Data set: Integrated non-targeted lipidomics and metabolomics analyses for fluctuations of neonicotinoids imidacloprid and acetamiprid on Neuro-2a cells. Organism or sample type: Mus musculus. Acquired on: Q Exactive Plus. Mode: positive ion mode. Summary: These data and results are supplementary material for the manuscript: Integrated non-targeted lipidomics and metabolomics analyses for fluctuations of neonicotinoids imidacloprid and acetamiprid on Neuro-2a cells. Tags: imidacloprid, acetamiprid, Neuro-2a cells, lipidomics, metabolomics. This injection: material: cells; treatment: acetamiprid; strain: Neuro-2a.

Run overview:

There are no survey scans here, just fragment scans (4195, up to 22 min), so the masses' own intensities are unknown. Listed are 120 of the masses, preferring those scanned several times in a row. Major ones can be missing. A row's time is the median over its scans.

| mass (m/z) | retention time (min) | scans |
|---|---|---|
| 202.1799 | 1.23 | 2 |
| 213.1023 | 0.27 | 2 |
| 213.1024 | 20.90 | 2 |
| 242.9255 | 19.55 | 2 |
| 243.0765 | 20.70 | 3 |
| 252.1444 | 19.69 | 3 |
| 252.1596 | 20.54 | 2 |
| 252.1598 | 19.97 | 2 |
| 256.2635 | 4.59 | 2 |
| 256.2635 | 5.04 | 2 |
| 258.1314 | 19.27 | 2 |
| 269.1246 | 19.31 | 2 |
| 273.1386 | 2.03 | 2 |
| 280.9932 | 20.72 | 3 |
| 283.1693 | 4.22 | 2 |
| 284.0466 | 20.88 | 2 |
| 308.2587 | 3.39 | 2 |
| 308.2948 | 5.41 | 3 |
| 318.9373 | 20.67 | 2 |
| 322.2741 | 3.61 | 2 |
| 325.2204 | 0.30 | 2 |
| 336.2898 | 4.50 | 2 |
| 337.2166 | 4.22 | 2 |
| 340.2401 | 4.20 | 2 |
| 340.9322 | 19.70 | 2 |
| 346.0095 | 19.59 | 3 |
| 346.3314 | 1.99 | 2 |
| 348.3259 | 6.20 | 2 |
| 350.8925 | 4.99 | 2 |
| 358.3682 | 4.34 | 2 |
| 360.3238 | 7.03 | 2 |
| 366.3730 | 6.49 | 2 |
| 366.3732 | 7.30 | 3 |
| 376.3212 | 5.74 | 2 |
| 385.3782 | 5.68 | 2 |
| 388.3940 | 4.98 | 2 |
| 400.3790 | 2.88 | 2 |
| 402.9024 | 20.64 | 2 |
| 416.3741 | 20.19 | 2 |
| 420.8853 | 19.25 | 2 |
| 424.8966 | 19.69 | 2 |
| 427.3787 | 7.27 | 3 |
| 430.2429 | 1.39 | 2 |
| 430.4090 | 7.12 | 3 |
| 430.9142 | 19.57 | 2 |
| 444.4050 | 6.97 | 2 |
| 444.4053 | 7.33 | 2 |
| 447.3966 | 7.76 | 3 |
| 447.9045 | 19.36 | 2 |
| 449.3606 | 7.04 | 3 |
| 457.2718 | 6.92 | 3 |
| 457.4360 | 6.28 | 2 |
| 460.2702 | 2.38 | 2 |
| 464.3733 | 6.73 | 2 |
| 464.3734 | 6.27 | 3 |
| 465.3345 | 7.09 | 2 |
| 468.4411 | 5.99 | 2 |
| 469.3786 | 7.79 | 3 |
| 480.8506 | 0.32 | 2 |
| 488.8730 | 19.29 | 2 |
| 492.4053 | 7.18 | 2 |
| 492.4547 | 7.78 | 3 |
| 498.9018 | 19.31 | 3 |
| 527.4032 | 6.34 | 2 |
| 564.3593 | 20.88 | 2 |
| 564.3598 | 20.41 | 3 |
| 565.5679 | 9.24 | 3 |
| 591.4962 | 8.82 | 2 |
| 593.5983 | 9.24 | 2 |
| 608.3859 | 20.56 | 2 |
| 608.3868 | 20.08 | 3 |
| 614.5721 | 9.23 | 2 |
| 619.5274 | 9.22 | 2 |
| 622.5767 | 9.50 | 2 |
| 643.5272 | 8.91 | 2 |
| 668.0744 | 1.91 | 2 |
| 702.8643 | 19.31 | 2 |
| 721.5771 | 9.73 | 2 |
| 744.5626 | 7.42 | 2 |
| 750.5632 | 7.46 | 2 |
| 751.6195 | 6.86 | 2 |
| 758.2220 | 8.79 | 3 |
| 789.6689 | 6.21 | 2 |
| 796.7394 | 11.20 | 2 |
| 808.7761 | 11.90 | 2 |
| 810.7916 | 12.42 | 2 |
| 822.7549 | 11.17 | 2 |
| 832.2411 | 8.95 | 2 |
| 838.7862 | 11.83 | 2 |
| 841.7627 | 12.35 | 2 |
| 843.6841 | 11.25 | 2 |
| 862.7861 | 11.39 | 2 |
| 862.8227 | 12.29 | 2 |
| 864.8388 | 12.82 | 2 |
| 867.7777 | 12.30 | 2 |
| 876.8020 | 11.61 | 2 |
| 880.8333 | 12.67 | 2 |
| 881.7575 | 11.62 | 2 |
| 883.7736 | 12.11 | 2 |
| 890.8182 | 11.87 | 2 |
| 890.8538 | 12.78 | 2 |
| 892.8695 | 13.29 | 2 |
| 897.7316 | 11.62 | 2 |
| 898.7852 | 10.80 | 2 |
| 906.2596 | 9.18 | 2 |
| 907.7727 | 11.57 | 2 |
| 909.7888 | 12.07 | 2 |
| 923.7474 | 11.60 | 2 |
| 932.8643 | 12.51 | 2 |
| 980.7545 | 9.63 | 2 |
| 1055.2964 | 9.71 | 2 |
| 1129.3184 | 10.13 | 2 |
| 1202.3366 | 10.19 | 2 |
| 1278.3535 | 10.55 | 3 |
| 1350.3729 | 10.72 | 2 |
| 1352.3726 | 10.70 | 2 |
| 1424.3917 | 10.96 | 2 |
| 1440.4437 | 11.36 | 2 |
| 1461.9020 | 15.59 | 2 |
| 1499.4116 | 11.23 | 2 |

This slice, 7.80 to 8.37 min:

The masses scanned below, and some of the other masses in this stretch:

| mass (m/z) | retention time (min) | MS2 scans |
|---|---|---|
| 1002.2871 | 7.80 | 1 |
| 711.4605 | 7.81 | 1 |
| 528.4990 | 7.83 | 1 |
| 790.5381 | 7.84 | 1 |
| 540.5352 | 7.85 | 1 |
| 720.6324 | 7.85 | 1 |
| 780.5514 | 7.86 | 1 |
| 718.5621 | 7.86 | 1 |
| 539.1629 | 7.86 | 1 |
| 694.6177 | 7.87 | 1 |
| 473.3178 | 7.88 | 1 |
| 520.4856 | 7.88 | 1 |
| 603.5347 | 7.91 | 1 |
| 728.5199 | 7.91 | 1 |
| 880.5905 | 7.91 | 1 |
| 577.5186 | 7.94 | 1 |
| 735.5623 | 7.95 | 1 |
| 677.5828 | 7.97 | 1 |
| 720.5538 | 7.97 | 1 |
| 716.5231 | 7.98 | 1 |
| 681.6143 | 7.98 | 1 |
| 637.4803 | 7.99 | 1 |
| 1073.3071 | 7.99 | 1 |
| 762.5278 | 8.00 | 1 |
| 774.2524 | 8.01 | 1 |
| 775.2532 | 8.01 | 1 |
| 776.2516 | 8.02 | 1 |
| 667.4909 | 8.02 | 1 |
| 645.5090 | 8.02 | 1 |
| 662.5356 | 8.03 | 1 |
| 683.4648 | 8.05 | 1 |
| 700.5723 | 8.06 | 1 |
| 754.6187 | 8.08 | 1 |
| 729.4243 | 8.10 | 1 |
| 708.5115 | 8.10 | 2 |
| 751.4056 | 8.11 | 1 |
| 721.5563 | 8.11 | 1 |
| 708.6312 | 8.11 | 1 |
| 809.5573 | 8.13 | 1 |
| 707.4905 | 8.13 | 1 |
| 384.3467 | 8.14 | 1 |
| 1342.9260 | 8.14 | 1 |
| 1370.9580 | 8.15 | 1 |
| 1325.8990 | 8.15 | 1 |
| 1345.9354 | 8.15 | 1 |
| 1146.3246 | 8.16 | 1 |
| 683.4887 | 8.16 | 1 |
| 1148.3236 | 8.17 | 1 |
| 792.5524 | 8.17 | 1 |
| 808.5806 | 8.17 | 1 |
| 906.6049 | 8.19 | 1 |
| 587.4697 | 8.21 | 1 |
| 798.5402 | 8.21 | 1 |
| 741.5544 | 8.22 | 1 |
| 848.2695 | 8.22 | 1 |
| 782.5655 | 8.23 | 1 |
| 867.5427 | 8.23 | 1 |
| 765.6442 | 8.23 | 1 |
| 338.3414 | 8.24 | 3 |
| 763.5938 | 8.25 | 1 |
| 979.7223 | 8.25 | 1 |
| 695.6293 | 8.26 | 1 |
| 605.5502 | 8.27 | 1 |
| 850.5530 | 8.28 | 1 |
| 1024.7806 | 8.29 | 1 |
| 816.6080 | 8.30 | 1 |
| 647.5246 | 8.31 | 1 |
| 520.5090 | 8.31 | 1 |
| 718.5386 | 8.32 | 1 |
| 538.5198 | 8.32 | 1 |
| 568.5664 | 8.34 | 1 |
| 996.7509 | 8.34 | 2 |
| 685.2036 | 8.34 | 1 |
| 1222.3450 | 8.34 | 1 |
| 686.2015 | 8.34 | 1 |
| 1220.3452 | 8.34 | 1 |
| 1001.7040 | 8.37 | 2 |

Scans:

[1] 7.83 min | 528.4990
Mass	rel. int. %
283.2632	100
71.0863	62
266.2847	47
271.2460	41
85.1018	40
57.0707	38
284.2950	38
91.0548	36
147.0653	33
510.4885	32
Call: Tentative composition C32H66NO4+. Another ion of the same compound would help confirm this. Confidence 0.86.
Peaks:
- 57.0707: C4H9+
- 71.0863: C5H11+
- 85.1018: C6H13+
- 91.0548: C7H7+
- 147.0653: C6H11O4+
- 266.2847: C18H36N+
- 283.2632: C18H35O2+
- 284.2950: C18H38NO+
- 510.4885: C32H64NO3+

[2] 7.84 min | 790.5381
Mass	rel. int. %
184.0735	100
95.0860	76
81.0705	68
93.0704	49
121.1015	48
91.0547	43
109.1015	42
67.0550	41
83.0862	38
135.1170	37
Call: The ion is C45H77NO8P+. Confidence 1.00. Class: Glycerophospholipids.
Peaks:
- 67.0550: C5H7+
- 81.0705: C6H9+
- 83.0862: C6H11+
- 91.0547: C7H7+
- 93.0704: C7H9+
- 95.0860: C7H11+
- 109.1015: C8H13+
- 121.1015: C9H13+
- 135.1170: C10H15+
- 184.0735: C5H15NO4P+

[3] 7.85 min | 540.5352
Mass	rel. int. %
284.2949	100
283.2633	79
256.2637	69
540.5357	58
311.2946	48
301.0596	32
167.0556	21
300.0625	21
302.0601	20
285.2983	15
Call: Tentative composition C34H70NO3+. Confidence 0.87.
Peaks:
- 256.2637: C16H34NO+
- 283.2633: C18H35O2+
- 284.2949: C18H38NO+
- 311.2946: C20H39O2+
- 540.5357: precursor
Candidates for C34H69NO3 [M+H]+, with the chance of each:
- 2-[dodecyl(2-hydroxyethyl)amino]ethyl octadecanoate, CCCCCCCCCCCCCCCCCC(=O)OCCN(CCO)CCCCCCCCCCCC (0.06)
- N-[(2S,3S,5S)-3,5-dihydroxyoctadecan-2-yl]hexadecanamide, CCCCCCCCCCCCCCCC(=O)NC(C)C(O)CC(O)CCCCCCCCCCCCC (0.03)
- something else (0.91)

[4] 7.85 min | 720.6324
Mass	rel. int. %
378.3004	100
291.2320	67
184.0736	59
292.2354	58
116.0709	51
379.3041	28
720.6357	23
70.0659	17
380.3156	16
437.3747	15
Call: Fragments with one fitting formula: 116.0709 C5H10NO2+. No formula scored well. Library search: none.

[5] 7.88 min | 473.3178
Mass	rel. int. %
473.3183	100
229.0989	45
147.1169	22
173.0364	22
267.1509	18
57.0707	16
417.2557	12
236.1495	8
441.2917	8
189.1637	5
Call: C29H46O3P+; most likely C29H45O3P as [M+H]+. No structure assigned. Confidence 0.96.
Peaks:
- 57.0707: C4H9+
- 147.1169: C11H15+
- 173.0364: C7H10O3P+
- 189.1637: C14H21+
- 229.0989: C11H18O3P+
- 417.2557: C25H38O3P+
- 473.3183: precursor

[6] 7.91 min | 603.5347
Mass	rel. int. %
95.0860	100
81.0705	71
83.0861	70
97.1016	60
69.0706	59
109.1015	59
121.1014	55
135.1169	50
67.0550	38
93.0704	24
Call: The ion is C39H71O4+. Confidence 1.00. Class: Glycerolipids.
Peaks:
- 67.0550: C5H7+
- 69.0706: C5H9+
- 81.0705: C6H9+
- 83.0861: C6H11+
- 93.0704: C7H9+
- 95.0860: C7H11+
- 97.1016: C7H13+
- 109.1015: C8H13+
- 121.1014: C9H13+
- 135.1169: C10H15+

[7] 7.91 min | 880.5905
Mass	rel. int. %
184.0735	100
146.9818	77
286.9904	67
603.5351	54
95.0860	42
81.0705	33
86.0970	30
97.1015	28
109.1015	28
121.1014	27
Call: Tentative composition C45H87NO13P+. Confidence 0.76. Class: Glycerophospholipids.
Peaks:
- 81.0705: C6H9+
- 95.0860: C7H11+
- 97.1015: C7H13+
- 109.1015: C8H13+
- 121.1014: C9H13+
- 184.0735: C5H15NO4P+
- 603.5351: C39H71O4+

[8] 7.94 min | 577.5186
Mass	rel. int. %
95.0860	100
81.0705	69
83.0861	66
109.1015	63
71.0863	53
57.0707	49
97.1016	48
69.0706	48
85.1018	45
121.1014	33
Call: The ion is C37H69O4+. Confidence 1.00.
Peaks:
- 57.0707: C4H9+
- 69.0706: C5H9+
- 71.0863: C5H11+
- 81.0705: C6H9+
- 83.0861: C6H11+
- 85.1018: C6H13+
- 95.0860: C7H11+
- 97.1016: C7H13+
- 109.1015: C8H13+
- 121.1014: C9H13+

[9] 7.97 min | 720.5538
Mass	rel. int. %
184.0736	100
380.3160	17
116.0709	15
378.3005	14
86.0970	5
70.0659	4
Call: Fragments are those of a phosphatidylcholine. Mass fits PC 31:0, C39H78NO8P, as [M+H]+.
Peaks:
- 70.0659: C4H8N+
- 86.0970: C5H12N+
- 116.0709: C5H10NO2+
- 184.0736: C5H15NO4P+
- 378.3005: C23H40NO3+
- 380.3160: C23H42NO3+

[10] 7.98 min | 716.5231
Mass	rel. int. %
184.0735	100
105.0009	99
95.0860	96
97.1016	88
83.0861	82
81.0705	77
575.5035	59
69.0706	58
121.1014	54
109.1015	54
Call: The ion is C39H75NO8P+. Confidence 0.98. Class: Glycerophospholipids.
Peaks:
- 69.0706: C5H9+
- 81.0705: C6H9+
- 83.0861: C6H11+
- 95.0860: C7H11+
- 97.1016: C7H13+
- 109.1015: C8H13+
- 121.1014: C9H13+
- 184.0735: C5H15NO4P+
- 575.5035: C37H67O4+

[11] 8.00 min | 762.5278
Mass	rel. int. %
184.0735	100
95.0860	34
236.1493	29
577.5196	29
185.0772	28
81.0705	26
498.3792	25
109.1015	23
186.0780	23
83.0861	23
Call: C40H77NO10P+; most likely C40H76NO10P as [M+H]+. No structure assigned. Confidence 0.85. Class: Glycerophospholipids. A better scan would help confirm this.
Peaks:
- 81.0705: C6H9+
- 83.0861: C6H11+
- 95.0860: C7H11+
- 109.1015: C8H13+
- 184.0735: C5H15NO4P+
- 236.1493: C10H22NO5+
- 498.3792: C28H52NO6+
- 577.5196: C37H69O4+

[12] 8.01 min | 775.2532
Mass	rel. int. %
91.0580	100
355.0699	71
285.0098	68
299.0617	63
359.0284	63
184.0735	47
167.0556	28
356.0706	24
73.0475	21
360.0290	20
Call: Likely siloxane background ion. Confidence 0.95.

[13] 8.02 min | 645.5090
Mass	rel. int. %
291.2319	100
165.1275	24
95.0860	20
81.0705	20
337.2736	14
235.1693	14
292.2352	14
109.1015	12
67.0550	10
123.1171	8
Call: C40H69O6+; most likely C40H68O6 as [M+H]+. No structure assigned. Confidence 0.97.
Peaks:
- 67.0550: C5H7+
- 81.0705: C6H9+
- 95.0860: C7H11+
- 109.1015: C8H13+
- 165.1275: C11H17O+
- 235.1693: C15H23O2+
- 291.2319: C19H31O2+
- 337.2736: C21H37O3+

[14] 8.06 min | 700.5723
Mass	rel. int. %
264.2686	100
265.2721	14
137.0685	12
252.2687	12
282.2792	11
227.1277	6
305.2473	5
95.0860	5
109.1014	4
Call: Lipid: HexCer 18:1;O2/16:0 (C40H77NO8, [M+H]+).
Peaks:
- 95.0860: C7H11+
- 109.1014: C8H13+
- 227.1277: C12H19O4+
- 252.2687: C17H34N+
- 264.2686: C18H34N+
- 282.2792: C18H36NO+

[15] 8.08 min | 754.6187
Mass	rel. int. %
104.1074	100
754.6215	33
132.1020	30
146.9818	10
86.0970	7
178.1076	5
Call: Tentative composition C44H84NO8+.
Peaks:
- 86.0970: C5H12N+
- 104.1074: C5H14NO+
- 132.1020: C6H14NO2+
- 178.1076: C7H16NO4+
- 754.6215: precursor

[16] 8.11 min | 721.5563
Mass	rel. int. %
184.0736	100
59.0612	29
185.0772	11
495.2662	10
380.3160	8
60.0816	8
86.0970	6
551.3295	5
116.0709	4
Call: C39H79NO8P+; most likely C39H78NO8P as [M+H]+. No structure assigned. Confidence 0.74. Class: Glycerophospholipids. The selected precursor is its M+1 isotope peak.

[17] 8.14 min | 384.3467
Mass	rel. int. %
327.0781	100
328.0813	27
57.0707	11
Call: The ion is C23H46NO3+. A better scan would help confirm this. Some main peaks are unassigned, so the spectrum may be mixed.

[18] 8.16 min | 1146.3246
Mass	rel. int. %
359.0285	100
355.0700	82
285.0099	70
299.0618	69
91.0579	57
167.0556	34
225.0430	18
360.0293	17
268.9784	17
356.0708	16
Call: Likely siloxane background ion. Confidence 0.95.

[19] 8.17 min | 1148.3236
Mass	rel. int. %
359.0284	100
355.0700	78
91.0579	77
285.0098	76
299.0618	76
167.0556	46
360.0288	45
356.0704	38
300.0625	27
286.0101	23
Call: Likely siloxane background ion. Confidence 0.95.

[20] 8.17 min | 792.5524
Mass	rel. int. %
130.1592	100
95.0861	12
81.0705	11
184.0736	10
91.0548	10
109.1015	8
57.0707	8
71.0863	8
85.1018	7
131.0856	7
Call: Tentatively the lipid PE 40:6 (C45H78NO8P, [M+H]+). Confidence 0.65.
Peaks:
- 57.0707: C4H9+
- 71.0863: C5H11+
- 81.0705: C6H9+
- 85.1018: C6H13+
- 91.0548: C7H7+
- 95.0861: C7H11+
- 109.1015: C8H13+
- 130.1592: C8H20N+
- 131.0856: C10H11+
- 184.0736: C5H15NO4P+

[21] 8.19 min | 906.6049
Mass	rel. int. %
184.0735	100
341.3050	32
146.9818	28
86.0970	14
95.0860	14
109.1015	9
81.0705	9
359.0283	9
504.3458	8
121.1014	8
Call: Fragments with one fitting formula: 121.1014 C9H13+, 109.1015 C8H13+, 95.0860 C7H11+, 86.0970 C5H12N+, 81.0705 C6H9+. No formula scored well. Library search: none.

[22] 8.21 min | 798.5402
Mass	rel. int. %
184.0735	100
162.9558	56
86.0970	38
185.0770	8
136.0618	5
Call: C42H82KNO8P+; most likely C42H82NO8P as [M+K]+. No structure assigned. A better scan would help confirm this. Confidence 0.83.
Peaks:
- 86.0970: C5H12N+
- 136.0618: C4H10NO4+
- 162.9558: C2H5KO4P+

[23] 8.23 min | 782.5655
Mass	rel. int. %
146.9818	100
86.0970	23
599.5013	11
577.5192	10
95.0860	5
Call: Elutes with scan 22, and the two masses fit one molecule, C42H82NO8P, as [M+K]+ there and [M+Na]+ here. [M+Na]+ of PC 34:1, C42H82NO8P. Confidence 0.93.
Peaks:
- 86.0970: C5H12N+
- 95.0860: C7H11+
- 146.9818: C2H5NaO4P+
- 599.5013: C37H68NaO4+

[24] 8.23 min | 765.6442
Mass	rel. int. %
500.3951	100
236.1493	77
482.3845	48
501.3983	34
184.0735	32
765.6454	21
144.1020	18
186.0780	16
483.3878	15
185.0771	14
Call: Fragments with one fitting formula: 144.1020 C7H14NO2+. No formula scored well. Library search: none.

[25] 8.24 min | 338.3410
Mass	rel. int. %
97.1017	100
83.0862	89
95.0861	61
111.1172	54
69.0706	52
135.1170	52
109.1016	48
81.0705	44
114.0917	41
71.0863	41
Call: Tentatively the lipid FA 22:1 amide (C22H43NO, [M+H]+). Confidence 0.88.
Peaks:
- 69.0706: C5H9+
- 71.0863: C5H11+
- 81.0705: C6H9+
- 83.0862: C6H11+
- 95.0861: C7H11+
- 97.1017: C7H13+
- 109.1016: C8H13+
- 111.1172: C8H15+
- 114.0917: C6H12NO+
- 135.1170: C10H15+

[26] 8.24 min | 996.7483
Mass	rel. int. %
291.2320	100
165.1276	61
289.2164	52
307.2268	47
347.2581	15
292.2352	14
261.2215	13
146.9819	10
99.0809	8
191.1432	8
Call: Fragments with one fitting formula: 165.1276 C11H17O+, 99.0809 C6H11O+. No formula scored well. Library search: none.

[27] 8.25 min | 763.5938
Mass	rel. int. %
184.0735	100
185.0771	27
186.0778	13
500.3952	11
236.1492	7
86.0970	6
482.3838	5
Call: Tentative composition C41H84N2O8P+. Confidence 0.68.
Peaks:
- 86.0970: C5H12N+
- 184.0735: C5H15NO4P+
- 236.1492: C10H22NO5+
- 482.3838: C28H52NO5+

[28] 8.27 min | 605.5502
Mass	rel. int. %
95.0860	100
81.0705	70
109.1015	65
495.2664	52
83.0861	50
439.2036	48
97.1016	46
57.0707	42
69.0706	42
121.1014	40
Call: C39H73O4+; most likely C39H74O5 as [M+H-H2O]+. No structure assigned. Confidence 0.93.
Peaks:
- 57.0707: C4H9+
- 69.0706: C5H9+
- 81.0705: C6H9+
- 83.0861: C6H11+
- 95.0860: C7H11+
- 97.1016: C7H13+
- 109.1015: C8H13+
- 121.1014: C9H13+

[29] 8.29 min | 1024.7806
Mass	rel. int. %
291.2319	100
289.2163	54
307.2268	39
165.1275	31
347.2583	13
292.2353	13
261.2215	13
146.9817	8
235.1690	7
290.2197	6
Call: Fragments with one fitting formula: 165.1275 C11H17O+. No formula scored well. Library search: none.

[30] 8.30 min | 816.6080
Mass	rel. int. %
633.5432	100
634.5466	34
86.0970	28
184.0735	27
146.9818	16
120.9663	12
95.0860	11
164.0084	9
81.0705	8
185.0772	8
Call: Fragments with one fitting formula: 95.0860 C7H11+, 86.0970 C5H12N+, 81.0705 C6H9+. No formula scored well. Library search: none.

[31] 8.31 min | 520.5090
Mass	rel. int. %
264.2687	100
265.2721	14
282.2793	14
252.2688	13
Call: Level 3: Cer 18:1;O2/16:0 | C34H67NO3 | [M+H-H2O]+.
Peaks:
- 252.2688: C17H34N+
- 264.2687: C18H34N+
- 282.2793: C18H36NO+

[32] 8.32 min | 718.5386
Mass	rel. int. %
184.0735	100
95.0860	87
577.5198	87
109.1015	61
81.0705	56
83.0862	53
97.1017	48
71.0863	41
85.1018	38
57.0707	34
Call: The ion is C39H77NO8P+. Confidence 1.00.
Peaks:
- 57.0707: C4H9+
- 71.0863: C5H11+
- 81.0705: C6H9+
- 83.0862: C6H11+
- 85.1018: C6H13+
- 95.0860: C7H11+
- 97.1017: C7H13+
- 109.1015: C8H13+
- 184.0735: C5H15NO4P+
- 577.5198: C37H69O4+

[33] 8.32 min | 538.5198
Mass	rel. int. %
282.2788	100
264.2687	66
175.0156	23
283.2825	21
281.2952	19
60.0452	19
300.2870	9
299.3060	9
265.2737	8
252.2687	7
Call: Lipid: Cer 18:1;O2/16:0 (C34H67NO3, [M+H]+).
Peaks:
- 60.0452: C2H6NO+
- 252.2687: C17H34N+
- 264.2687: C18H34N+

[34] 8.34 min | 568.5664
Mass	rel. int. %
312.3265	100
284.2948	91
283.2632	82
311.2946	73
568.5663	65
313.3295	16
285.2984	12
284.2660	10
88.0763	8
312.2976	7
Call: The ion is C36H74NO3+. Confidence 0.99. Class: Fatty Acyls.
Peaks:
- 283.2632: C18H35O2+
- 284.2948: C18H38NO+
- 311.2946: C20H39O2+
- 312.3265: C20H42NO+
- 568.5663: precursor

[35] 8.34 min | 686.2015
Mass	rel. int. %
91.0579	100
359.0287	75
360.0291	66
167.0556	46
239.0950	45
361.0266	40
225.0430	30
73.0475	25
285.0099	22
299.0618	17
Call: No formula scored well. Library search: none.

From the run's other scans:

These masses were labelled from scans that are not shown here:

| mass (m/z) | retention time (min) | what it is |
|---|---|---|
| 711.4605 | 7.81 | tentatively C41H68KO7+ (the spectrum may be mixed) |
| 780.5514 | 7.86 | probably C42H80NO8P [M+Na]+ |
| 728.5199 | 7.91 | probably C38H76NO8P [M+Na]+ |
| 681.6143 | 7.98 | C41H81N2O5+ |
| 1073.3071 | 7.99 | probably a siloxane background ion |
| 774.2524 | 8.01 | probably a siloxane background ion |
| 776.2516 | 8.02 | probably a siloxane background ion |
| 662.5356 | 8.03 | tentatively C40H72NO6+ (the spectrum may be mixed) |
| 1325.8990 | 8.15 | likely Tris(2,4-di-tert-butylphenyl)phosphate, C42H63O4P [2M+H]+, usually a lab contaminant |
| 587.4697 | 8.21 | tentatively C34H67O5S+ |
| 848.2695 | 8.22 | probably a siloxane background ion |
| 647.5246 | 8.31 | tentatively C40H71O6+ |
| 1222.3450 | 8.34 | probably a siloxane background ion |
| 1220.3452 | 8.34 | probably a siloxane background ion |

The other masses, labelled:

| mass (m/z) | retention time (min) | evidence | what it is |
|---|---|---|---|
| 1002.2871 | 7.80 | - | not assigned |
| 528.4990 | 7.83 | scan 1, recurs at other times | tentatively C32H66NO4+ (perhaps background, or a peak's tail) |
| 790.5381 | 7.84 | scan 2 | C45H77NO8P+ |
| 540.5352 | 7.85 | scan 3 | tentatively C34H70NO3+ |
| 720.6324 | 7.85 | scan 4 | not assigned |
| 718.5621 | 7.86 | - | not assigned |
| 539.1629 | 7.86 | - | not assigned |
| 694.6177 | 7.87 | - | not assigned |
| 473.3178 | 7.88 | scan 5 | probably C29H45O3P [M+H]+ |
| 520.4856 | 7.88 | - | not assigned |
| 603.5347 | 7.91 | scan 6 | C39H71O4+ |
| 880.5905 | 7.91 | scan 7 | tentatively C45H87NO13P+ |
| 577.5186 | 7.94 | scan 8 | C37H69O4+ |
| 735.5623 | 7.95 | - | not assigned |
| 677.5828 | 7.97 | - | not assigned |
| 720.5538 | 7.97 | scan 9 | PC 31:0, C39H78NO8P [M+H]+ |
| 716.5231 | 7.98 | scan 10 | C39H75NO8P+ |
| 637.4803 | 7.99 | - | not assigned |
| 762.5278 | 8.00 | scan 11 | probably C40H76NO10P [M+H]+ |
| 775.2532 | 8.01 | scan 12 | probably a siloxane background ion |
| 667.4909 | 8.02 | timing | probably [M+Na]+ of the molecule that gives 645.5090 (C40H68O6) |
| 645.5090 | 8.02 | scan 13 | probably C40H68O6 [M+H]+ |
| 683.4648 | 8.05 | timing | probably [M+K]+ of the molecule that gives 645.5090 (C40H68O6) |
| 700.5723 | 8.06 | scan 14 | HexCer 18:1;O2/16:0, C40H77NO8 [M+H]+ |
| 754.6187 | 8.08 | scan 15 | tentatively C44H84NO8+ |
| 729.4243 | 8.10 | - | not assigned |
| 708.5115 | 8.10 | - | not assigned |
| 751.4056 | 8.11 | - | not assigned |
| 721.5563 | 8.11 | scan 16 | perhaps an isotope peak of C39H79NO8P+ |
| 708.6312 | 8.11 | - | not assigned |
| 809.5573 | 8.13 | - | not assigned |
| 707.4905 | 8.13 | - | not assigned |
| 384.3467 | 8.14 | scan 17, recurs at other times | probably C23H46NO3+ (the spectrum may be mixed) (perhaps background, or a peak's tail) |
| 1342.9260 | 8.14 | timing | probably [2M+NH4]+ of the molecule that gives 1325.8990 (likely Tris(2,4-di-tert-butylphenyl)phosphate), usually a lab contaminant |
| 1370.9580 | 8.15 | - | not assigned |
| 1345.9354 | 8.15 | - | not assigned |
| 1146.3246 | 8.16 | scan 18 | probably a siloxane background ion |
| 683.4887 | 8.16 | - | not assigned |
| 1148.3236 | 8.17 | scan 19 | probably a siloxane background ion |
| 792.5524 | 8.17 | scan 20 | tentatively PE 40:6, C45H78NO8P [M+H]+ |
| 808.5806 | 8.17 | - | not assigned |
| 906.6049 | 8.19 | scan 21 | not assigned |
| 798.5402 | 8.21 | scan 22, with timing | probably [M+K]+ of the molecule that gives 782.5655 (PC 34:1) |
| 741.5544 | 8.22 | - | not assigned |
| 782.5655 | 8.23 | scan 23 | PC 34:1, C42H82NO8P [M+Na]+ |
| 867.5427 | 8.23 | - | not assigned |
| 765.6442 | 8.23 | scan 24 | not assigned |
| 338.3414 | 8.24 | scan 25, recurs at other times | tentatively FA 22:1 amide, C22H43NO [M+H]+, usually a lab contaminant (perhaps background, or a peak's tail) |
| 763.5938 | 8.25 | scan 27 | tentatively C41H84N2O8P+ |
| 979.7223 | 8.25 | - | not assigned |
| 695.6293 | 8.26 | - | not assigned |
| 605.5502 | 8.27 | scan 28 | probably C39H74O5 [M+H-H2O]+ |
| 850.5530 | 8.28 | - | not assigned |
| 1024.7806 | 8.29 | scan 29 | not assigned |
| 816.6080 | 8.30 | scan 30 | not assigned |
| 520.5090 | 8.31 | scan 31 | Cer 18:1;O2/16:0, C34H67NO3 [M+H-H2O]+ |
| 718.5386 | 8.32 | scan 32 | C39H77NO8P+ |
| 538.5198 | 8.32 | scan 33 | Cer 18:1;O2/16:0, C34H67NO3 [M+H]+ |
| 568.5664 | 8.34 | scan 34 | C36H74NO3+ |
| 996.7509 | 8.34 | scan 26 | not assigned |
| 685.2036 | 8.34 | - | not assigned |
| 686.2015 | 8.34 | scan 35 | not assigned |
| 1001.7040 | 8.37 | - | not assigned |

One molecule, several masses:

- At 8.02 min, 3 masses probably come from one molecule, C40H68O6: 645.5090 [M+H]+, 667.4909 [M+Na]+ and 683.4648 [M+K]+.
- At 8.15 min, 2 masses probably come from one molecule, likely Tris(2,4-di-tert-butylphenyl)phosphate (C42H63O4P), usually a lab contaminant: 1325.8990 [2M+H]+ and 1342.9260 [2M+NH4]+.
- At 8.23 min, 2 masses probably come from one molecule, PC 34:1 (C42H82NO8P): 782.5655 [M+Na]+ and 798.5402 [M+K]+.